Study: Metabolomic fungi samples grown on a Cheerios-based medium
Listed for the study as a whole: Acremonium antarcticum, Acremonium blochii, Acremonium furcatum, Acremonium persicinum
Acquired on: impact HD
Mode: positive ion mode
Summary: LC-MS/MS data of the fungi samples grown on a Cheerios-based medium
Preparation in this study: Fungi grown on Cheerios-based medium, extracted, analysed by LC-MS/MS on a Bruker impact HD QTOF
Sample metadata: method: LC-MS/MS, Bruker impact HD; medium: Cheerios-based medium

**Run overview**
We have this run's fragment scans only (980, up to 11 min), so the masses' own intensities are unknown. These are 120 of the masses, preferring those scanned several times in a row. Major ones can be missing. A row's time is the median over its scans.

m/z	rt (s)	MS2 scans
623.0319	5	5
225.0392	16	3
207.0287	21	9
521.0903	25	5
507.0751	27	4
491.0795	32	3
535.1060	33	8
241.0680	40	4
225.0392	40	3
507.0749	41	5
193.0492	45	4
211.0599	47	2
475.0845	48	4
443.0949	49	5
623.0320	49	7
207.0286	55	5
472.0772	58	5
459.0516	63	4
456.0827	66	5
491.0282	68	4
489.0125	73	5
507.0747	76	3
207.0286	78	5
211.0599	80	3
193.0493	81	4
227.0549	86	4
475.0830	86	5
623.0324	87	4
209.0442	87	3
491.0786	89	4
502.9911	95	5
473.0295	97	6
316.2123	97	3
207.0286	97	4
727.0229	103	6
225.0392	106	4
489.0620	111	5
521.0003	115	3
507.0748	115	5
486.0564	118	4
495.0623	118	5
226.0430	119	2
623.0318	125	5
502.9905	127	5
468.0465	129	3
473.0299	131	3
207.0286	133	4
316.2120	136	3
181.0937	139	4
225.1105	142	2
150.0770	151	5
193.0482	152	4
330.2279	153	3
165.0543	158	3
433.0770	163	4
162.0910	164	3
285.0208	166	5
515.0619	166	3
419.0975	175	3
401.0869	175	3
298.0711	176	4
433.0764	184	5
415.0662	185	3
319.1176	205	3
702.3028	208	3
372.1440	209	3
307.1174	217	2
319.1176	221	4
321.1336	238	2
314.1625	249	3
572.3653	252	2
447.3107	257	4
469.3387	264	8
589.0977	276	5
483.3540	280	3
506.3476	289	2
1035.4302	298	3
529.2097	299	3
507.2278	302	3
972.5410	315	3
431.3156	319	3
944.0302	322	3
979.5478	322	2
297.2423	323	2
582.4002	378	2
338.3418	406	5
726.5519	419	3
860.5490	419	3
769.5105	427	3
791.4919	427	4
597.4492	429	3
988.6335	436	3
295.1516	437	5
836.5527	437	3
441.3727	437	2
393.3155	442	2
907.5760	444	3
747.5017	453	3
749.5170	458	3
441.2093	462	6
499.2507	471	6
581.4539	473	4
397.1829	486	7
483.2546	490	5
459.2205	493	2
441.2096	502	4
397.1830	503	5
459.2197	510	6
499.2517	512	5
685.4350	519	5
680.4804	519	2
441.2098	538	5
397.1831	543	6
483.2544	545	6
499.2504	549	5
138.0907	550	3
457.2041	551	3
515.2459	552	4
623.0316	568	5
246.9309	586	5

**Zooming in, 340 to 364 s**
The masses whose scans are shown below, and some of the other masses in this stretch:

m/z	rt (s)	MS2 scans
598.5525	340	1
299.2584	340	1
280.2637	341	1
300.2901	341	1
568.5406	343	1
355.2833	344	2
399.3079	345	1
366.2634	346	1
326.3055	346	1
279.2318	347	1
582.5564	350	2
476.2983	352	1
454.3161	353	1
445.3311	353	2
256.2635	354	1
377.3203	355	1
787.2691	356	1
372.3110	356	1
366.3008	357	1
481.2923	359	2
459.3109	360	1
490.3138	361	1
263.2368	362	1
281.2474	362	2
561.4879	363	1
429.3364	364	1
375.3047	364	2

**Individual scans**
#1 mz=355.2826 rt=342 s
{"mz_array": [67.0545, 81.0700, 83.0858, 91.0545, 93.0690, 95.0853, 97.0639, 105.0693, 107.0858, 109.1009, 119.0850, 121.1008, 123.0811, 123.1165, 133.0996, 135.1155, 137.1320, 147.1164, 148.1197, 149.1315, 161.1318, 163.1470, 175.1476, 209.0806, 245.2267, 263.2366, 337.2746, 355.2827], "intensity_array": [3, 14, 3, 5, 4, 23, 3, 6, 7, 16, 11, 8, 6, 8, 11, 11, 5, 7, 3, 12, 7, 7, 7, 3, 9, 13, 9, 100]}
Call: Ion C21H39O4+, likely [M+H]+ of C21H38O4; structure open.
Annotated peaks:
- 67.0545: C5H7+
- 81.0700: C6H9+
- 83.0858: C6H11+
- 91.0545: C7H7+
- 93.0690: C7H9+
- 95.0853: C7H11+
- 97.0639: C6H9O+
- 105.0693: C8H9+
- 107.0858: C8H11+
- 109.1009: C8H13+
- 119.0850: C9H11+
- 121.1008: C9H13+
- 123.0811: C8H11O+
- 123.1165: C9H15+
- 135.1155: C10H15+
- 137.1320: C10H17+
- 147.1164: C11H15+
- 149.1315: C11H17+
- 161.1318: C12H17+
- 163.1470: C12H19+
- 175.1476: C13H19+
- 245.2267: C18H29+
- 263.2366: C18H31O+ loss of C3H8O3
- 355.2827: C21H39O4+ precursor

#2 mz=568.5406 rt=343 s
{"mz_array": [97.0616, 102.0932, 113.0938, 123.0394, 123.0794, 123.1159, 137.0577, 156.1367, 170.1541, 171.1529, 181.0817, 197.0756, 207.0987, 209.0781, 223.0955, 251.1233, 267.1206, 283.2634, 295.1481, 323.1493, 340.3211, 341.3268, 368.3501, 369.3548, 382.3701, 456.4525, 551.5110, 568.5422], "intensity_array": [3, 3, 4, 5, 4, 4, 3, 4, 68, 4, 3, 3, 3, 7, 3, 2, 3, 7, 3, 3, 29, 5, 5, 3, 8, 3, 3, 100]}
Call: Formula candidates: C34H70N3O3+, score 0.62. The first would be C34H69N3O3 as [M+H]+. If C34H70N3O3+: peaks explained: 368.3501 C23H46NO2+, 340.3211 C21H42NO2+, 170.1541 C10H20NO+, 123.1159 C9H15+, 123.0794 C8H11O+.

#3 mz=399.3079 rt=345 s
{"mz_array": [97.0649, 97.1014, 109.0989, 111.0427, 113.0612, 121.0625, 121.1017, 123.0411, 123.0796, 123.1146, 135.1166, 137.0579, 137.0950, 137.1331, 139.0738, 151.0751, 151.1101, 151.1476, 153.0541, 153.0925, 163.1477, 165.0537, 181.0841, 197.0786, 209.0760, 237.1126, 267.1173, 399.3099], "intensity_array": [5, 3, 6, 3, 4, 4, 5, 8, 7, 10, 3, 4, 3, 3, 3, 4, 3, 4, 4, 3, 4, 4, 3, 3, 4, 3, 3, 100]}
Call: Formula candidates: C21H44NaO5+, score 0.08. Low-mass fragments fit 163.1477 C12H19+, 153.0541 C8H9O3+, 151.1476 C11H19+, 151.0751 C9H11O2+, 135.1166 C10H15+, 123.0796 C8H11O+, 97.1014 C7H13+, 97.0649 C6H9O+.

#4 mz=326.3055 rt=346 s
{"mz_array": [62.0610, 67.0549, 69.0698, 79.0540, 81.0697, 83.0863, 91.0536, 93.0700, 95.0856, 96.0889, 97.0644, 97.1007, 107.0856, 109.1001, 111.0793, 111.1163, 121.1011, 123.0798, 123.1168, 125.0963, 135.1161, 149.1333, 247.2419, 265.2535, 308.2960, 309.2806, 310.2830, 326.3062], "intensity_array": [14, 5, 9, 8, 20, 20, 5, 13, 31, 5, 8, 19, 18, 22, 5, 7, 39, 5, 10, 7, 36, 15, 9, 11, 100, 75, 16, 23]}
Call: Ion formula C20H40NO2+; adduct and structure open.

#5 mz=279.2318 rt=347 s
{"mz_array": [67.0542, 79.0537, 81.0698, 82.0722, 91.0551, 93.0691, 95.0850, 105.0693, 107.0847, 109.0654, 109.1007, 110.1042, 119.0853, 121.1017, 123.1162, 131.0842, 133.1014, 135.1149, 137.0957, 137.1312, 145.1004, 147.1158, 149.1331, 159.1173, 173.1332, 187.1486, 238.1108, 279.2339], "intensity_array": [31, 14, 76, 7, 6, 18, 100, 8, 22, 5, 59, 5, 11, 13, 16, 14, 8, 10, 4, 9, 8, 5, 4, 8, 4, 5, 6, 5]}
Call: Probably FA 18:3, C18H30O2, as [M+H]+.
Annotated peaks:
- 67.0542: C5H7+
- 79.0537: C6H7+
- 81.0698: C6H9+
- 93.0691: C7H9+
- 95.0850: C7H11+
- 105.0693: C8H9+
- 107.0847: C8H11+
- 109.0654: C7H9O+
- 109.1007: C8H13+
- 119.0853: C9H11+
- 121.1017: C9H13+
- 123.1162: C9H15+
- 133.1014: C10H13+
- 137.0957: C9H13O+
- 137.1312: C10H17+
- 145.1004: C11H13+
- 147.1158: C11H15+
- 279.2339: C18H31O2+ precursor

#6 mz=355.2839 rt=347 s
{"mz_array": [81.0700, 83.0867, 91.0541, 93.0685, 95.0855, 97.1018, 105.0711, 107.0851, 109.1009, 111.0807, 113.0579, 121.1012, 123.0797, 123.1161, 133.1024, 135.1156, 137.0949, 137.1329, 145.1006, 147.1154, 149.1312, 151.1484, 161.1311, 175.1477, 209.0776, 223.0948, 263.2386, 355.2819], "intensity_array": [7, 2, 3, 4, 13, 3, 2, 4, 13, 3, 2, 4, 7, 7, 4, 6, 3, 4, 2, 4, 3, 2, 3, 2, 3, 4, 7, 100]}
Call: Ion C21H39O4+, likely [M+H]+ of C21H38O4; structure open.
Annotated peaks:
- 81.0700: C6H9+
- 91.0541: C7H7+
- 95.0855: C7H11+
- 97.1018: C7H13+
- 107.0851: C8H11+
- 109.1009: C8H13+
- 111.0807: C7H11O+
- 121.1012: C9H13+
- 123.0797: C8H11O+
- 123.1161: C9H15+
- 135.1156: C10H15+
- 137.0949: C9H13O+
- 137.1329: C10H17+
- 145.1006: C11H13+
- 147.1154: C11H15+
- 149.1312: C11H17+
- 151.1484: C11H19+
- 161.1311: C12H17+
- 175.1477: C13H19+
- 355.2819: C21H39O4+ precursor

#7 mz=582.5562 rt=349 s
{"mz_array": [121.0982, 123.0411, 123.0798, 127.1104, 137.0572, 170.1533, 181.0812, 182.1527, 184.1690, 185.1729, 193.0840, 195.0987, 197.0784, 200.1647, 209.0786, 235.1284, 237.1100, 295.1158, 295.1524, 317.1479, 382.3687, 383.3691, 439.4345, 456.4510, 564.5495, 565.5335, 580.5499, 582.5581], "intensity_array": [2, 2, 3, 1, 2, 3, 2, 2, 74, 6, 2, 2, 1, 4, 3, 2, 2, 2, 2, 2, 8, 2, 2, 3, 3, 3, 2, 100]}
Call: Tentative composition C35H72N3O3+.
Annotated peaks:
- 170.1533: C10H20NO+
- 184.1690: C11H22NO+
- 200.1647: C11H22NO2+
- 582.5581: C35H72N3O3+ precursor

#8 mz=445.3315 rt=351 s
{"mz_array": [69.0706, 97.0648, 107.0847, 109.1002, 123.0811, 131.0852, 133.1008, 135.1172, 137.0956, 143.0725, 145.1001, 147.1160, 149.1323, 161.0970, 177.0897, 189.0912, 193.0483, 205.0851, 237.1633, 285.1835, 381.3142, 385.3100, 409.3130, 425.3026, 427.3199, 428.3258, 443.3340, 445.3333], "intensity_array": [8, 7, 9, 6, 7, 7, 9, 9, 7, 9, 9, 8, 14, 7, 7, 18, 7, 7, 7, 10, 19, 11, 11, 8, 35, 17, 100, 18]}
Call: Ion C28H45O4+, likely [M+H]+ of C28H44O4; structure open.

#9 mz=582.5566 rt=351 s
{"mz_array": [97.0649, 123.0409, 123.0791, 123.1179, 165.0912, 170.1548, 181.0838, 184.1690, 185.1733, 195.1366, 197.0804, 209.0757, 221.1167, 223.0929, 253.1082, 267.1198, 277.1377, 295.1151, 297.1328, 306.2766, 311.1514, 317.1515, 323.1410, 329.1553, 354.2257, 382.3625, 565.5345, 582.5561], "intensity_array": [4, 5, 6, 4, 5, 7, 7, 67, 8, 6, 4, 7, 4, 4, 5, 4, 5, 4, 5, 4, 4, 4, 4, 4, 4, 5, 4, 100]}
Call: Tentative composition C35H72N3O3+. A better scan would help confirm this.
Annotated peaks:
- 97.0649: C6H9O+
- 165.0912: C10H13O2+
- 184.1690: C11H22NO+
- 195.1366: C12H19O2+
- 221.1167: C13H17O3+
- 582.5561: C35H72N3O3+ precursor

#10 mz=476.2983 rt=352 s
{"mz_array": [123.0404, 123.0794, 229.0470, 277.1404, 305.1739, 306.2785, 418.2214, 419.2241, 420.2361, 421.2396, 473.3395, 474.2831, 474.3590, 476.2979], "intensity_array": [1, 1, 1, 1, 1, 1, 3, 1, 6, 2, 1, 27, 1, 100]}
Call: Tentative composition C25H43NNaO6+. A better scan would help confirm this.

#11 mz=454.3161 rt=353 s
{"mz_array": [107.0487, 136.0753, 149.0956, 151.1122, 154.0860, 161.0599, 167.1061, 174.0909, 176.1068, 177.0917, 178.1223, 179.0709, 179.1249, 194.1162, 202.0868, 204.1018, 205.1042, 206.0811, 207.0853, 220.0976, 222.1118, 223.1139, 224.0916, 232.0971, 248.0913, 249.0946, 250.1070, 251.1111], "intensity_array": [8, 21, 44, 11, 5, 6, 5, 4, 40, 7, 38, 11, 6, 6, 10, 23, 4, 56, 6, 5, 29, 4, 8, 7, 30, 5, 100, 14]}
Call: Tentative composition C25H44NO6+. This ion alone may not settle the call.
Annotated peaks:
- 107.0487: C7H7O+
- 136.0753: C8H10NO+
- 149.0956: C10H13O+
- 151.1122: C10H15O+
- 154.0860: C8H12NO2+
- 161.0599: C10H9O2+
- 167.1061: C10H15O2+
- 174.0909: C11H12NO+
- 176.1068: C11H14NO+
- 178.1223: C11H16NO+
- 194.1162: C11H16NO2+
- 204.1018: C12H14NO2+
- 206.0811: C11H12NO3+
- 222.1118: C12H16NO3+
- 224.0916: C11H14NO4+
- 232.0971: C13H14NO3+
- 248.0913: C13H14NO4+

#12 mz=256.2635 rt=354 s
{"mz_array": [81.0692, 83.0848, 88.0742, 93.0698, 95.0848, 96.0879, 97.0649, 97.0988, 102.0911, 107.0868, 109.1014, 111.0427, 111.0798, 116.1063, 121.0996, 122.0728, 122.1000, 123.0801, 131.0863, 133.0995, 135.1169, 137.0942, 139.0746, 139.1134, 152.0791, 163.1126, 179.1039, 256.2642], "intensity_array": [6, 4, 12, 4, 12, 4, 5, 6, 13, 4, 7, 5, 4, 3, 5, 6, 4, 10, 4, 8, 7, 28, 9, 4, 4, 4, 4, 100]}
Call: Ion formula C16H34NO+; adduct and structure open. A better scan would help confirm this.

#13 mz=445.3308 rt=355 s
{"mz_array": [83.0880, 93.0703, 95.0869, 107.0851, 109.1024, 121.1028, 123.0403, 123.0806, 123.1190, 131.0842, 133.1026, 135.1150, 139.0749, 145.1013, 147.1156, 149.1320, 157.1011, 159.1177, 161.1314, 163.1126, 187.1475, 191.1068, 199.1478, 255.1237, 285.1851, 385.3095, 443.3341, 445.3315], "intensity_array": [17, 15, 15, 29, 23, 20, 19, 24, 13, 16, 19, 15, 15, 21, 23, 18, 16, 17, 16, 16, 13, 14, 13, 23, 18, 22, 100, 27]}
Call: Tentative composition C28H45O4+.

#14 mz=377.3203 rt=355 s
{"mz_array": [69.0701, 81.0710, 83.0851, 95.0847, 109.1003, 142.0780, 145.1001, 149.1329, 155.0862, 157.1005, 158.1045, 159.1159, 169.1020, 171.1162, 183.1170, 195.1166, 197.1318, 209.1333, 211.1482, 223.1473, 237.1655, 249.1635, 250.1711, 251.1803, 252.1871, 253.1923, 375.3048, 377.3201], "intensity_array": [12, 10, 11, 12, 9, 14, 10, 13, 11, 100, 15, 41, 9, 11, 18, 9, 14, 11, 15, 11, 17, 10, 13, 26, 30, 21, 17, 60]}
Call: Tentative composition C28H41+.
Annotated peaks:
- 69.0701: C5H9+
- 83.0851: C6H11+
- 95.0847: C7H11+
- 109.1003: C8H13+
- 142.0780: C11H10+•
- 145.1001: C11H13+
- 149.1329: C11H17+
- 157.1005: C12H13+
- 159.1159: C12H15+
- 171.1162: C13H15+
- 183.1170: C14H15+
- 195.1166: C15H15+
- 197.1318: C15H17+
- 211.1482: C16H19+
- 223.1473: C17H19+
- 249.1635: C19H21+
- 250.1711: C19H22+•
- 252.1871: C19H24+•
- 377.3201: C28H41+ precursor

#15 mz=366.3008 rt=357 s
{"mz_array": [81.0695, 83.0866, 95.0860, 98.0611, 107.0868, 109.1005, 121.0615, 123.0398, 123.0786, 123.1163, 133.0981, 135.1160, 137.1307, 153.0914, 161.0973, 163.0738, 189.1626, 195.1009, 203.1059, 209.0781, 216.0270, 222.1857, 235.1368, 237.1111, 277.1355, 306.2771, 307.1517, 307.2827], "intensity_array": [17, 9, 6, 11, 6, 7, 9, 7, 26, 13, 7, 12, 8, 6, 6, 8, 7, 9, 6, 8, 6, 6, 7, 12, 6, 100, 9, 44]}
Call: Tentative composition C22H40NO3+.

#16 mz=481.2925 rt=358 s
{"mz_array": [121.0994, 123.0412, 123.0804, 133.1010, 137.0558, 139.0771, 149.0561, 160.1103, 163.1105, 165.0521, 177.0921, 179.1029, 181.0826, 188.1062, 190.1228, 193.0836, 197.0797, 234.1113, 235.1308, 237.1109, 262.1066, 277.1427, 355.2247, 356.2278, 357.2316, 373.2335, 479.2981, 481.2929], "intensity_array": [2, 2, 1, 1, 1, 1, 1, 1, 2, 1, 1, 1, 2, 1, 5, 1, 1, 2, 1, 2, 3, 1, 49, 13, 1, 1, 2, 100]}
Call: Tentative composition C28H42NaO5+.
Chance of each structure for C28H42O5 [M+Na]+:
- Chaxine B, CC(C)C(C)C=CC(C)C1CCC2C(=CC(=O)OC3(C)CCC(O)CC3=O)C(=O)CCC21C 0.17
- not listed 0.83
Annotated peaks:
- 163.1105: C11H15O+
- 355.2247: C23H31O3+
- 481.2929: C28H42NaO5+ precursor

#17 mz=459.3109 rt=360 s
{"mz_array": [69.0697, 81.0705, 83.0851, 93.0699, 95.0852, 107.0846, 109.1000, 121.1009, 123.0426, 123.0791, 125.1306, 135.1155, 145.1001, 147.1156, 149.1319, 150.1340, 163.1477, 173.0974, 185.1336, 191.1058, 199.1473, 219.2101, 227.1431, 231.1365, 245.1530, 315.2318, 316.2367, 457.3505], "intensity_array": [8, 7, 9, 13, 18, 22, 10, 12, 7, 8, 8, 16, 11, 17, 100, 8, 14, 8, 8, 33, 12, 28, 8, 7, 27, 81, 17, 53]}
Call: Ion C28H43O5+, likely [M+H]+ of C28H42O5; structure open.
Chance of each structure for C28H42O5 [M+H]+:
- Chaxine B, CC(C)C(C)C=CC(C)C1CCC2C(=CC(=O)OC3(C)CCC(O)CC3=O)C(=O)CCC21C 0.31
- not listed 0.69
Annotated peaks:
- 69.0697: C5H9+
- 81.0705: C6H9+
- 83.0851: C6H11+
- 93.0699: C7H9+
- 95.0852: C7H11+
- 107.0846: C8H11+
- 109.1000: C8H13+
- 121.1009: C9H13+
- 135.1155: C10H15+
- 145.1001: C11H13+
- 147.1156: C11H15+
- 149.1319: C11H17+
- 163.1477: C12H19+
- 191.1058: C12H15O2+
- 199.1473: C15H19+
- 219.2101: C16H27+
- 227.1431: C16H19O+
- 231.1365: C15H19O2+
- 245.1530: C16H21O2+
- 315.2318: C21H31O2+

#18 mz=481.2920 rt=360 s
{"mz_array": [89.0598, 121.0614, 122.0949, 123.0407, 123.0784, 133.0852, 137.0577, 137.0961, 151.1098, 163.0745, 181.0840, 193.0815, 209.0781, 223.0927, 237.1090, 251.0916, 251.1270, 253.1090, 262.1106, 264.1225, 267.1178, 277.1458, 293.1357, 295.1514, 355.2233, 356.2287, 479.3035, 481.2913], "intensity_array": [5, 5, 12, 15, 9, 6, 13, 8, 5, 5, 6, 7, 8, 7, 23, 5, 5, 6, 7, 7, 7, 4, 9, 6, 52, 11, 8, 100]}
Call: Elutes with scan 17, and the two masses fit one molecule, C28H42O5, as [M+H]+ there and [M+Na]+ here. That would make the ion C28H42NaO5+.
Chance of each structure for C28H42O5 [M+Na]+:
- Chaxine B, CC(C)C(C)C=CC(C)C1CCC2C(=CC(=O)OC3(C)CCC(O)CC3=O)C(=O)CCC21C 0.29
- not listed 0.71
Annotated peaks:
- 121.0614: C6H10NaO+
- 123.0407: C5H8NaO2+
- 123.0784: C6H12NaO+
- 137.0577: C6H10NaO2+
- 137.0961: C9H13O+
- 151.1098: C8H16NaO+
- 163.0745: C10H11O2+
- 181.0840: C8H14NaO3+
- 209.0781: C9H14NaO4+
- 223.0927: C10H16NaO4+
- 237.1090: C11H18NaO4+
- 251.0916: C13H15O5+
- 251.1270: C14H19O4+
- 293.1357: C14H22NaO5+
- 295.1514: C14H24NaO5+
- 355.2233: C21H32NaO3+
- 481.2913: C28H42NaO5+ precursor

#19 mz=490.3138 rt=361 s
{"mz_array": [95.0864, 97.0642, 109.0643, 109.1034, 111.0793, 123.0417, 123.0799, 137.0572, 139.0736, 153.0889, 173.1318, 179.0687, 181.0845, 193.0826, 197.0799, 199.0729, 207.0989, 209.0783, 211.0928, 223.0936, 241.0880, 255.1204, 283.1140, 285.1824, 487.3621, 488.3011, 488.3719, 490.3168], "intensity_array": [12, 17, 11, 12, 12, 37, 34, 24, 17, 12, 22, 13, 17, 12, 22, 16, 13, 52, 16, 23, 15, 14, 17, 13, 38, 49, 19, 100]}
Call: Low-mass fragments fit 173.1318 C13H17+, 123.0799 C8H11O+, 109.0643 C7H9O+, 97.0642 C6H9O+.

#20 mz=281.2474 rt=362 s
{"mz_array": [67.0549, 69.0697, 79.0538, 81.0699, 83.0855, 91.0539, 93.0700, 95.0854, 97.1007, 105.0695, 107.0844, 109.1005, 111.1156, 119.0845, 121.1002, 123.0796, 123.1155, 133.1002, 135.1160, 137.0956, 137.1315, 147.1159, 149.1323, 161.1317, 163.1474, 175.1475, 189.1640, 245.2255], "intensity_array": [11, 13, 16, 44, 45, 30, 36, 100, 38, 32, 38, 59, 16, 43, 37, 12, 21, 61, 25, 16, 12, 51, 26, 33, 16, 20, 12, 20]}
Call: Ion formula C18H33O2+; adduct and structure open.
Annotated peaks:
- 67.0549: C5H7+
- 69.0697: C5H9+
- 79.0538: C6H7+
- 81.0699: C6H9+
- 83.0855: C6H11+
- 91.0539: C7H7+
- 93.0700: C7H9+
- 95.0854: C7H11+
- 97.1007: C7H13+
- 105.0695: C8H9+
- 107.0844: C8H11+
- 109.1005: C8H13+
- 111.1156: C8H15+
- 119.0845: C9H11+
- 121.1002: C9H13+
- 123.0796: C8H11O+
- 123.1155: C9H15+
- 133.1002: C10H13+
- 135.1160: C10H15+
- 137.0956: C9H13O+
- 137.1315: C10H17+
- 147.1159: C11H15+
- 149.1323: C11H17+
- 163.1474: C12H19+
- 245.2255: C18H29+ loss of 2 H2O

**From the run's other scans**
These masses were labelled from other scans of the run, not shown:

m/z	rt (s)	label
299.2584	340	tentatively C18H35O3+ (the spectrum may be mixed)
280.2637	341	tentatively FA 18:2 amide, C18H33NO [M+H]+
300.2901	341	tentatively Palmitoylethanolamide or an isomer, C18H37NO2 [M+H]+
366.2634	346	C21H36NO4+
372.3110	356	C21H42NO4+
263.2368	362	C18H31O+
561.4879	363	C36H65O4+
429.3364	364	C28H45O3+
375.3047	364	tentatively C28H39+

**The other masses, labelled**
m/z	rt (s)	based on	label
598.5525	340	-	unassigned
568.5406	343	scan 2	unassigned
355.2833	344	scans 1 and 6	probably C21H38O4 [M+H]+
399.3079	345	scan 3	unassigned
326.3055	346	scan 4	probably C20H40NO2+
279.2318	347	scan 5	likely FA 18:3, C18H30O2 [M+H]+
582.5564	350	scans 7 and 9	tentatively C35H72N3O3+
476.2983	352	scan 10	tentatively C25H43NNaO6+
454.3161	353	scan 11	tentatively C25H44NO6+
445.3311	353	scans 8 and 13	probably C28H44O4 [M+H]+
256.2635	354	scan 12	probably C16H34NO+
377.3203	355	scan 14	tentatively C28H41+
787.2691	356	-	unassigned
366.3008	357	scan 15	tentatively C22H40NO3+
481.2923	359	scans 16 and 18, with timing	probably [M+Na]+ of the molecule that gives 459.3109 (C28H42O5)
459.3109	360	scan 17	probably C28H42O5 [M+H]+
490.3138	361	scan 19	unassigned
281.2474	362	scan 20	C18H33O2+

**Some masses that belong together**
- At 360 s, 2 masses probably come from one molecule, C28H42O5: 459.3109 [M+H]+ and 481.2923 [M+Na]+.